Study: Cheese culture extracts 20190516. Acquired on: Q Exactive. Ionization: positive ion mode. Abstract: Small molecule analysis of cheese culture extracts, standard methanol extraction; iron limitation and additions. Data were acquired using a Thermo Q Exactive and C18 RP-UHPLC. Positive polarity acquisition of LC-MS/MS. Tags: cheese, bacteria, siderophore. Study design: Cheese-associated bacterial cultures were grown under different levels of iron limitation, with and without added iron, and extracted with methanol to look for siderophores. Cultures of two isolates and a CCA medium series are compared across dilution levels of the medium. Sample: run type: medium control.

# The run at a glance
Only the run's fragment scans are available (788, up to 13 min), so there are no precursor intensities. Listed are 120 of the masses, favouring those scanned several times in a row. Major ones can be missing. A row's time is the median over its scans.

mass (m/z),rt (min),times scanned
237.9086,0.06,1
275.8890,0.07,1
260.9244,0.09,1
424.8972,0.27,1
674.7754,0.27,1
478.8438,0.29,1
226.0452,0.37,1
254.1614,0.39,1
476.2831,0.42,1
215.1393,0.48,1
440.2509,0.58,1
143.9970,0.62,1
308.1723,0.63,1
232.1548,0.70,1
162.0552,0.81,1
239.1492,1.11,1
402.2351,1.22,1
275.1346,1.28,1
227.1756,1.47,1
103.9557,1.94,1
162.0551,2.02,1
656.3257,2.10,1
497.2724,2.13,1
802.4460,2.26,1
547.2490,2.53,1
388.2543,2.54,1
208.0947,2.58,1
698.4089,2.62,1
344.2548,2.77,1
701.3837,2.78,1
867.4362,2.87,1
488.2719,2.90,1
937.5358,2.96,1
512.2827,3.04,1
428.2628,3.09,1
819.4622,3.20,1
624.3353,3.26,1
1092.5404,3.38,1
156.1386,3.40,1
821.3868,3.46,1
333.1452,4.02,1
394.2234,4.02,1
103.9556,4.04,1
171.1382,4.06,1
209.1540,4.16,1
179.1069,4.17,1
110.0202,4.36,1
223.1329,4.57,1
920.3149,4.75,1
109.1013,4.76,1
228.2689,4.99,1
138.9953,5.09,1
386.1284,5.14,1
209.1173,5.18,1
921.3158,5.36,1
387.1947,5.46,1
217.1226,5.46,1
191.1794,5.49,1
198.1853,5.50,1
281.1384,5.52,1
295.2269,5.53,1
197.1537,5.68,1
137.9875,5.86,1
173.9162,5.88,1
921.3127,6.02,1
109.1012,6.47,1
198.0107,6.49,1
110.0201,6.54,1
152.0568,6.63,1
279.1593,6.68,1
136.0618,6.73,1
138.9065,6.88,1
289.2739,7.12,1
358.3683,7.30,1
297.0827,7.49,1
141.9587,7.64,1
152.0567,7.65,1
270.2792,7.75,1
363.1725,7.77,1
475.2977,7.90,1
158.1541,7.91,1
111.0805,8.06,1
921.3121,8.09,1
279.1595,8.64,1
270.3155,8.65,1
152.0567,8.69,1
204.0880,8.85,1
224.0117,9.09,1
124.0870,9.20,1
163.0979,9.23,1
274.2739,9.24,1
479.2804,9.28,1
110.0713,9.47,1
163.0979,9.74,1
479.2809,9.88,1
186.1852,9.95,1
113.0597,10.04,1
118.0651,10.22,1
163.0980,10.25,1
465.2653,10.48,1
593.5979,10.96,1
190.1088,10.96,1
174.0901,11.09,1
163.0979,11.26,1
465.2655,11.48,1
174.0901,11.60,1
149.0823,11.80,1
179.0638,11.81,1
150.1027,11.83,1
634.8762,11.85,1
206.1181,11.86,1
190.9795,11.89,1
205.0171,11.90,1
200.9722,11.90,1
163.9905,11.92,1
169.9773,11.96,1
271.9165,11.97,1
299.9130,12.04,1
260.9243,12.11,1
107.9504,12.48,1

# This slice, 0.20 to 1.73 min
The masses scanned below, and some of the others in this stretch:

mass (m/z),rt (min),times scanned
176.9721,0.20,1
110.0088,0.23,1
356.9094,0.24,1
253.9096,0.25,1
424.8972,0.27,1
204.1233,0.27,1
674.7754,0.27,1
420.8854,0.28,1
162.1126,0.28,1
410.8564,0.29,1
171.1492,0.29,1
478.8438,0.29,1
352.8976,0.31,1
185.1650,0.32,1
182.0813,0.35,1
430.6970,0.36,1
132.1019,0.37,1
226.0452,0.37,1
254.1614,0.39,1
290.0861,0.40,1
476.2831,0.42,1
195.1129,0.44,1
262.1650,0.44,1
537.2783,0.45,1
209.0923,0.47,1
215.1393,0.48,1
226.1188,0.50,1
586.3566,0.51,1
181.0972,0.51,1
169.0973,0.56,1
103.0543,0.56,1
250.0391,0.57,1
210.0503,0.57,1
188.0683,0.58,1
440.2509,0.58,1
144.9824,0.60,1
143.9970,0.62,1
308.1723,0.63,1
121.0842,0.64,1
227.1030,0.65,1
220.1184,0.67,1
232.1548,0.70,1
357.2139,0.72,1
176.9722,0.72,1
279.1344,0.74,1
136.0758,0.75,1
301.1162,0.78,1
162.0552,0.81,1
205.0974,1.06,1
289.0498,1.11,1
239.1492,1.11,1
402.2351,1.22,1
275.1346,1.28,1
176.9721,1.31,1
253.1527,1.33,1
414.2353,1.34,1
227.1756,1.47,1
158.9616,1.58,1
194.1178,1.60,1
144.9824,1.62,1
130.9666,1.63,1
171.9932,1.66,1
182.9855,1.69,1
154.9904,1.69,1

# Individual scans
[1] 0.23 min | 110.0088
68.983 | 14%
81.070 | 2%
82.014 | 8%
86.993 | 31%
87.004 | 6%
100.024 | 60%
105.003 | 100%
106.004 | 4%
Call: Likely magnesium adduct ion: MgC3H4NO2+.

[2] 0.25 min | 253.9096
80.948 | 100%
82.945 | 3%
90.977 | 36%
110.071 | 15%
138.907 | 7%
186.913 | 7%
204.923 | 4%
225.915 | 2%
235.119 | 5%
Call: Reads as inorganic or metal-containing ion.

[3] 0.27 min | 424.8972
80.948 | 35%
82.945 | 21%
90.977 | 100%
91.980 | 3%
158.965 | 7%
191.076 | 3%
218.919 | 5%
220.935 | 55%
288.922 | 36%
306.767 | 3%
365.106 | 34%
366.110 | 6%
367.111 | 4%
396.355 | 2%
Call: Reads as inorganic or metal-containing ion.

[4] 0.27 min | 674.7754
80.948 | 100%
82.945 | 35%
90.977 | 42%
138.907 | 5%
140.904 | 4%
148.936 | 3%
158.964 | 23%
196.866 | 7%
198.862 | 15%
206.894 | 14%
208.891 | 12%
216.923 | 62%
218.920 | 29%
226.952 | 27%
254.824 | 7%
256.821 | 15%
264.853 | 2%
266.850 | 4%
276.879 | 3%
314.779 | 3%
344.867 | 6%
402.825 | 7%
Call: Reads as inorganic or metal-containing ion.

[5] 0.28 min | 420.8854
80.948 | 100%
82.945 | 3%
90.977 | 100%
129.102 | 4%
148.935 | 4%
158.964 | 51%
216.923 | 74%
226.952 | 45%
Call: Reads as inorganic or metal-containing ion.

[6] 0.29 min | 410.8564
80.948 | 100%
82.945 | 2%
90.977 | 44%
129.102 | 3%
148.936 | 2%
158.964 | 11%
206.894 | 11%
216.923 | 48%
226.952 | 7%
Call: Reads as inorganic or metal-containing ion.

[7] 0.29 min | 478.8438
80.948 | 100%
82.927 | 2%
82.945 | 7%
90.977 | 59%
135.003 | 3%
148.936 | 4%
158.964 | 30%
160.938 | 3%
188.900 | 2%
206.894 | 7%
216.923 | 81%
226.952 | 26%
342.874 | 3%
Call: Reads as inorganic or metal-containing ion.

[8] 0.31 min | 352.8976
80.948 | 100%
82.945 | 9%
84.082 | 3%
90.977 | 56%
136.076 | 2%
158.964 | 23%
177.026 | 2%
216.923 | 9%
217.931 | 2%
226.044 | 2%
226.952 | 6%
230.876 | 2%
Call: Reads as inorganic or metal-containing ion.

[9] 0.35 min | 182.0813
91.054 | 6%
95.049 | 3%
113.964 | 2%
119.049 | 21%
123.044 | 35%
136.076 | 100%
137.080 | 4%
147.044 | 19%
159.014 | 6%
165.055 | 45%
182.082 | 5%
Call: [M+H]+, C9H11NO3, NC(Cc1ccc(O)cc1)C(=O)O, Tyrosine [level 2] Stereochemistry is not determined. Compound class: Organic acids and derivatives > Carboxylic acids and derivatives.
Peaks: 91.054 = C7H7+; 95.049 = C6H7O+; 119.049 = C8H7O+; 123.044 = C7H7O2+; 136.076 = C8H10NO+; 147.044 = C9H7O2+; 165.055 = C9H9O3+; 182.082 = precursor

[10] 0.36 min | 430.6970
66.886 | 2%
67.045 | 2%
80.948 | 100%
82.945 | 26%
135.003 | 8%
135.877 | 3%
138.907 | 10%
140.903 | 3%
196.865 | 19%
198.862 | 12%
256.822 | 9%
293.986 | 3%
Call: Reads as inorganic or metal-containing ion.

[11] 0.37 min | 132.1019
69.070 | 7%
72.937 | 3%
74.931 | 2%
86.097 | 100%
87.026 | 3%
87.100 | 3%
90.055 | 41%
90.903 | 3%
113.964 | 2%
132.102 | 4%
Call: [M+H]+ of C6H13NO2; a weak lead is Leucine, CC(C)CC(N)C(=O)O or something close to it. Class: Carboxylic acids and derivatives.
Peaks: 69.070 = C5H9+; 86.097 = C5H12N+; 90.055 = C3H8NO2+; 132.102 = precursor

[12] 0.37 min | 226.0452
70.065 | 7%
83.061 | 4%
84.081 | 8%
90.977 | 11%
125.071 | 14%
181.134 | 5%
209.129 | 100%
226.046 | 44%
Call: Elutes with scan 9, and the two masses fit one molecule, C9H11NO3, as [M+H]+ there and [M+2Na-H]+ here. Going by this scan only: Unknown.

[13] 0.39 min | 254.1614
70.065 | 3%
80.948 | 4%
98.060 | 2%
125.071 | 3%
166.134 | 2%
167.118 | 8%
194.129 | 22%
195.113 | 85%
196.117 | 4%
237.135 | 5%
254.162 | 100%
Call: [M+H]+ of C11H19N5O2; a weak lead is Verpacamide A, NC(N)=NCCCC1NC(=O)C2CCCN2C1=O or something close to it. Class: Carboxylic acids and derivatives.
Peaks: 167.118 = C9H15N2O+; 194.129 = C10H16N3O+; 195.113 = C10H15N2O2+; 237.135 = C11H17N4O2+; 254.162 = precursor

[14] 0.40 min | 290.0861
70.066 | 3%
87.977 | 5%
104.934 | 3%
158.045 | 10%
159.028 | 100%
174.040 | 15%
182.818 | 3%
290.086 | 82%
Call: C10H13N5NaO4+; most likely C10H13N5O4 as [M+Na]+. No structure assigned.
Possible structures for C10H13N5O4 [M+Na]+ (probability): 2'-Deoxyguanosine, N=c1nc(O)c2ncn(C3CC(O)C(CO)O3)c2[nH]1, p=10%; 8-Oxo-2-deoxyadenosine, Nc1ncnc2c1[nH]c(=O)n2C1CC(O)C(CO)O1, p=4%; Nc1nc(=O)c2ncn(C3OC(CO)CC3O)c2[nH]1, p=3%; something else, p=83%
Peaks: 159.028 = C5H4N4NaO+; 174.040 = C7H7N2NaO2+•; 290.086 = precursor

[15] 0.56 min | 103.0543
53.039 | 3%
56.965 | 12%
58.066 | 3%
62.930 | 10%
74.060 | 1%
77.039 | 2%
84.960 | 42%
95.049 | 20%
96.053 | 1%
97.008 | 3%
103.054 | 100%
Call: Ion formula probably C8H7+. Possibly formed in the source.

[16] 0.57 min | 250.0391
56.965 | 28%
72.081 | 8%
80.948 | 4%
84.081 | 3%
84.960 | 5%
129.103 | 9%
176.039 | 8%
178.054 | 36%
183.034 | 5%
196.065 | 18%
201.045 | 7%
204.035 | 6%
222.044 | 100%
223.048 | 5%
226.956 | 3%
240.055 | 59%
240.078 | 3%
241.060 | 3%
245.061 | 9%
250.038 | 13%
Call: Likely calcium adduct ion: CaC10H12NO4+.

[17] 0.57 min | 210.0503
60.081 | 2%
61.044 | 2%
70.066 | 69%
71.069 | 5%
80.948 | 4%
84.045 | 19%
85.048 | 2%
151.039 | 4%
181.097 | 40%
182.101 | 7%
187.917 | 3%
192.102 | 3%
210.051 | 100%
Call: Small ions: 84.045 C4H6NO+. Possible markers: 84.045 (glutamate or glutamine fragment).

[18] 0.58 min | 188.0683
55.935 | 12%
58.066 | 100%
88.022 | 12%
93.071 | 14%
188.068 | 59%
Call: Ion formula probably C9H11NNaO2+. This ion alone may not settle the call.
Peaks: 58.066 = C3H8N+; 188.068 = precursor

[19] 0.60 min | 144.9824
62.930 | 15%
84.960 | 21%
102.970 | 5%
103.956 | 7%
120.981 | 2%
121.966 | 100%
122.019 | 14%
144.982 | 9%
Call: Reads as inorganic or metal-containing ion.

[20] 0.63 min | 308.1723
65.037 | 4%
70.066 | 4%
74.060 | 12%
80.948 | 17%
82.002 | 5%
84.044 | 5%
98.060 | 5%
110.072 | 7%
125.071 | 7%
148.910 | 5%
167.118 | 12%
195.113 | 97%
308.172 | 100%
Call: Ion formula probably C14H22N5O3+. A better scan would help confirm this.
Peaks: 74.060 = C3H8NO+; 84.044 = C4H6NO+; 98.060 = C5H8NO+; 110.072 = C5H8N3+; 125.071 = C6H9N2O+; 167.118 = C9H15N2O+; 195.113 = C10H15N2O2+; 308.172 = precursor

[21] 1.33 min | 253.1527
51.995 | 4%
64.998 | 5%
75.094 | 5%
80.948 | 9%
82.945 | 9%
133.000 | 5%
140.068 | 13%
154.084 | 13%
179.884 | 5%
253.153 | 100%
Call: Ion formula probably C11H22N2NaO3+.

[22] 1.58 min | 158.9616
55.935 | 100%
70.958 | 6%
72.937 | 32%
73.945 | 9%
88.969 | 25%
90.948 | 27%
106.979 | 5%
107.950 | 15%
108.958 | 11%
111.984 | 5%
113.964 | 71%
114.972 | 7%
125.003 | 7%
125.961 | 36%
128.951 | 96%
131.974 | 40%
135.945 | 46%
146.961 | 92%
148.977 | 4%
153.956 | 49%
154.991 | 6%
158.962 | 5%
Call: Reads as salt cluster ion.

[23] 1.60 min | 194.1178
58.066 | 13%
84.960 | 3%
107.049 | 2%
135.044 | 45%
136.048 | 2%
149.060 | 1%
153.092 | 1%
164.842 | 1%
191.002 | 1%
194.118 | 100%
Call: C11H16NO2+; most likely C11H16NO2 as [M]+. No structure assigned.
Possible structures for C11H16NO2 [M]+ (probability): (4-carboxyphenyl)methyl-trimethylazanium, C[N+](C)(C)Cc1ccc(C(=O)O)cc1, p=55%; (3-carboxyphenyl)methyl-trimethylazanium, C[N+](C)(C)Cc1cccc(C(=O)O)c1, p=6%; something else, p=39%
Peaks: 58.066 = C3H8N+; 107.049 = C7H7O+; 135.044 = C8H7O2+; 194.118 = precursor

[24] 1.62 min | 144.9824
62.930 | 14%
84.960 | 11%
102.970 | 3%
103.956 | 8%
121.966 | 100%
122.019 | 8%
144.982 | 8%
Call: Reads as inorganic or metal-containing ion.

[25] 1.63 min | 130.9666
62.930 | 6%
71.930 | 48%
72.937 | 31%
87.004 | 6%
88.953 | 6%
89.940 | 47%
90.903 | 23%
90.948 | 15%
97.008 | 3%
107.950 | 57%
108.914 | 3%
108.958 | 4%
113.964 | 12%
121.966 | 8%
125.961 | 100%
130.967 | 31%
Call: Reads as inorganic or metal-containing ion.

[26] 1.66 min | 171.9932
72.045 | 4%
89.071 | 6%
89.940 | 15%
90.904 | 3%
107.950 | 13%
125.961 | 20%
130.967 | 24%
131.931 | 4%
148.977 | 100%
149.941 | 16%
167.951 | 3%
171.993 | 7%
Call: Reads as inorganic or metal-containing ion.

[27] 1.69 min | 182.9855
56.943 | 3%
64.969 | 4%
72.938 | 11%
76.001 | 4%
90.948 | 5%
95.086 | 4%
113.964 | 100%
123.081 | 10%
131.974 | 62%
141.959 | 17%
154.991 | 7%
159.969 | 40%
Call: Reads as inorganic or metal-containing ion.

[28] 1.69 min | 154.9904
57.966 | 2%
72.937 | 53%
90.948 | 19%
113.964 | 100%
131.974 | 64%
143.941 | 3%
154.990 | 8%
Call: Reads as inorganic or metal-containing ion.

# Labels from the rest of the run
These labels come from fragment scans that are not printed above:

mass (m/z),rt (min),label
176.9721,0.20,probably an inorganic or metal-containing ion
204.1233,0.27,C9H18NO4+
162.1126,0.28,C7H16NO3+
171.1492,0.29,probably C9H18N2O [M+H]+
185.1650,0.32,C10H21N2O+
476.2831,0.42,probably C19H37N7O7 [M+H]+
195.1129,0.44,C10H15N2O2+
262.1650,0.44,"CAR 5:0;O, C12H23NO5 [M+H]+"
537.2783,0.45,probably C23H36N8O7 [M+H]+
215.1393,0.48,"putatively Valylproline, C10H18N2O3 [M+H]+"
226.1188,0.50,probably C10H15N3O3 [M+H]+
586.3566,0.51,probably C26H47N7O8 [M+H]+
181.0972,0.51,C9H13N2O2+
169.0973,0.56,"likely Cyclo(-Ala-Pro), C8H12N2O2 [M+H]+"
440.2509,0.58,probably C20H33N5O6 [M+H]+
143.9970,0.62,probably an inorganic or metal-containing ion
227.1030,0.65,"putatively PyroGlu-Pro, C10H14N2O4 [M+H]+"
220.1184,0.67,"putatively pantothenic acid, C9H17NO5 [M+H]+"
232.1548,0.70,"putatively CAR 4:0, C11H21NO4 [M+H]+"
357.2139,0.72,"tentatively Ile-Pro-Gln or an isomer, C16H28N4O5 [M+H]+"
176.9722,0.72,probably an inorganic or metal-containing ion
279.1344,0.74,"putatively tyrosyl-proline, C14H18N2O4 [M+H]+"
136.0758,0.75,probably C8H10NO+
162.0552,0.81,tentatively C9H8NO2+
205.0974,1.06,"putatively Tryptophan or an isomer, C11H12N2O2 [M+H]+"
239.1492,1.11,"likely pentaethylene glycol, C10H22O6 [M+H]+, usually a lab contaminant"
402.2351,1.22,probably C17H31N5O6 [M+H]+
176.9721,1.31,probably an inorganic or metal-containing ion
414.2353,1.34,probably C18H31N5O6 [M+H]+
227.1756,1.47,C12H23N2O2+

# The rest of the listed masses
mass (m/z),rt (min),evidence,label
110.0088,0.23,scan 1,probably a magnesium adduct ion
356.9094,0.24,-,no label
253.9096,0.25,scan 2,probably an inorganic or metal-containing ion
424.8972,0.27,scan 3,probably an inorganic or metal-containing ion
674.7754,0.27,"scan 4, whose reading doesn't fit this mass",no label
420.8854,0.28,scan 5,probably an inorganic or metal-containing ion
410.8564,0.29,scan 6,probably an inorganic or metal-containing ion
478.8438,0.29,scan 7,probably an inorganic or metal-containing ion
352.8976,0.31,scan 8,probably an inorganic or metal-containing ion
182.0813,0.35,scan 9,"putatively Tyrosine, C9H11NO3 [M+H]+"
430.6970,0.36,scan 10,probably an inorganic or metal-containing ion
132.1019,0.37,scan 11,"tentatively Leucine or an isomer, C6H13NO2 [M+H]+"
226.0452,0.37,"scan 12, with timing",probably [M+2Na-H]+ of the molecule that gives 182.0813 (putatively Tyrosine)
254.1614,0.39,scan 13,"tentatively Verpacamide A or an isomer, C11H19N5O2 [M+H]+"
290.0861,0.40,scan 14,probably C10H13N5O4 [M+Na]+
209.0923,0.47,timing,probably [M+H-NH3]+ of the molecule that gives 226.1188 (C10H15N3O3)
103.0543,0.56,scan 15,tentatively C8H7+
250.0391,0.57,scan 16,probably a calcium adduct ion
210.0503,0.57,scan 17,no label
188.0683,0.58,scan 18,tentatively C9H11NNaO2+
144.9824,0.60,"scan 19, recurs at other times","probably an inorganic or metal-containing ion (perhaps background, or a peak's tail)"
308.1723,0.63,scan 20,tentatively C14H22N5O3+
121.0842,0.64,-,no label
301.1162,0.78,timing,probably [M+Na]+ of the molecule that gives 279.1344 (putatively tyrosyl-proline)
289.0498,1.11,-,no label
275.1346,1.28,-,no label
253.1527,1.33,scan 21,tentatively C11H22N2NaO3+
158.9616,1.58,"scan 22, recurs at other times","probably a salt cluster ion (perhaps background, or a peak's tail)"
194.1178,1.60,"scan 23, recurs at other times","probably C11H16NO2 [M]+ (perhaps background, or a peak's tail)"
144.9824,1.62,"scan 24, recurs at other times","probably an inorganic or metal-containing ion (perhaps background, or a peak's tail)"
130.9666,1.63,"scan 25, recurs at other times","probably an inorganic or metal-containing ion (perhaps background, or a peak's tail)"
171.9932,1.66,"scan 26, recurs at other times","probably an inorganic or metal-containing ion (perhaps background, or a peak's tail)"
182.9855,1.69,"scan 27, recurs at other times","probably an inorganic or metal-containing ion (perhaps background, or a peak's tail)"
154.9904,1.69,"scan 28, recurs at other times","probably an inorganic or metal-containing ion (perhaps background, or a peak's tail)"

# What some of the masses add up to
- At 0.35 min, 2 masses probably come from one molecule, putatively Tyrosine (C9H11NO3): 182.0813 [M+H]+ and 226.0452 [M+2Na-H]+.
- At 0.50 min, 2 masses probably come from one molecule, C10H15N3O3: 226.1188 [M+H]+ and 209.0923 [M+H-NH3]+.
- At 0.74 min, 2 masses probably come from one molecule, putatively tyrosyl-proline (C14H18N2O4): 279.1344 [M+H]+ and 301.1162 [M+Na]+.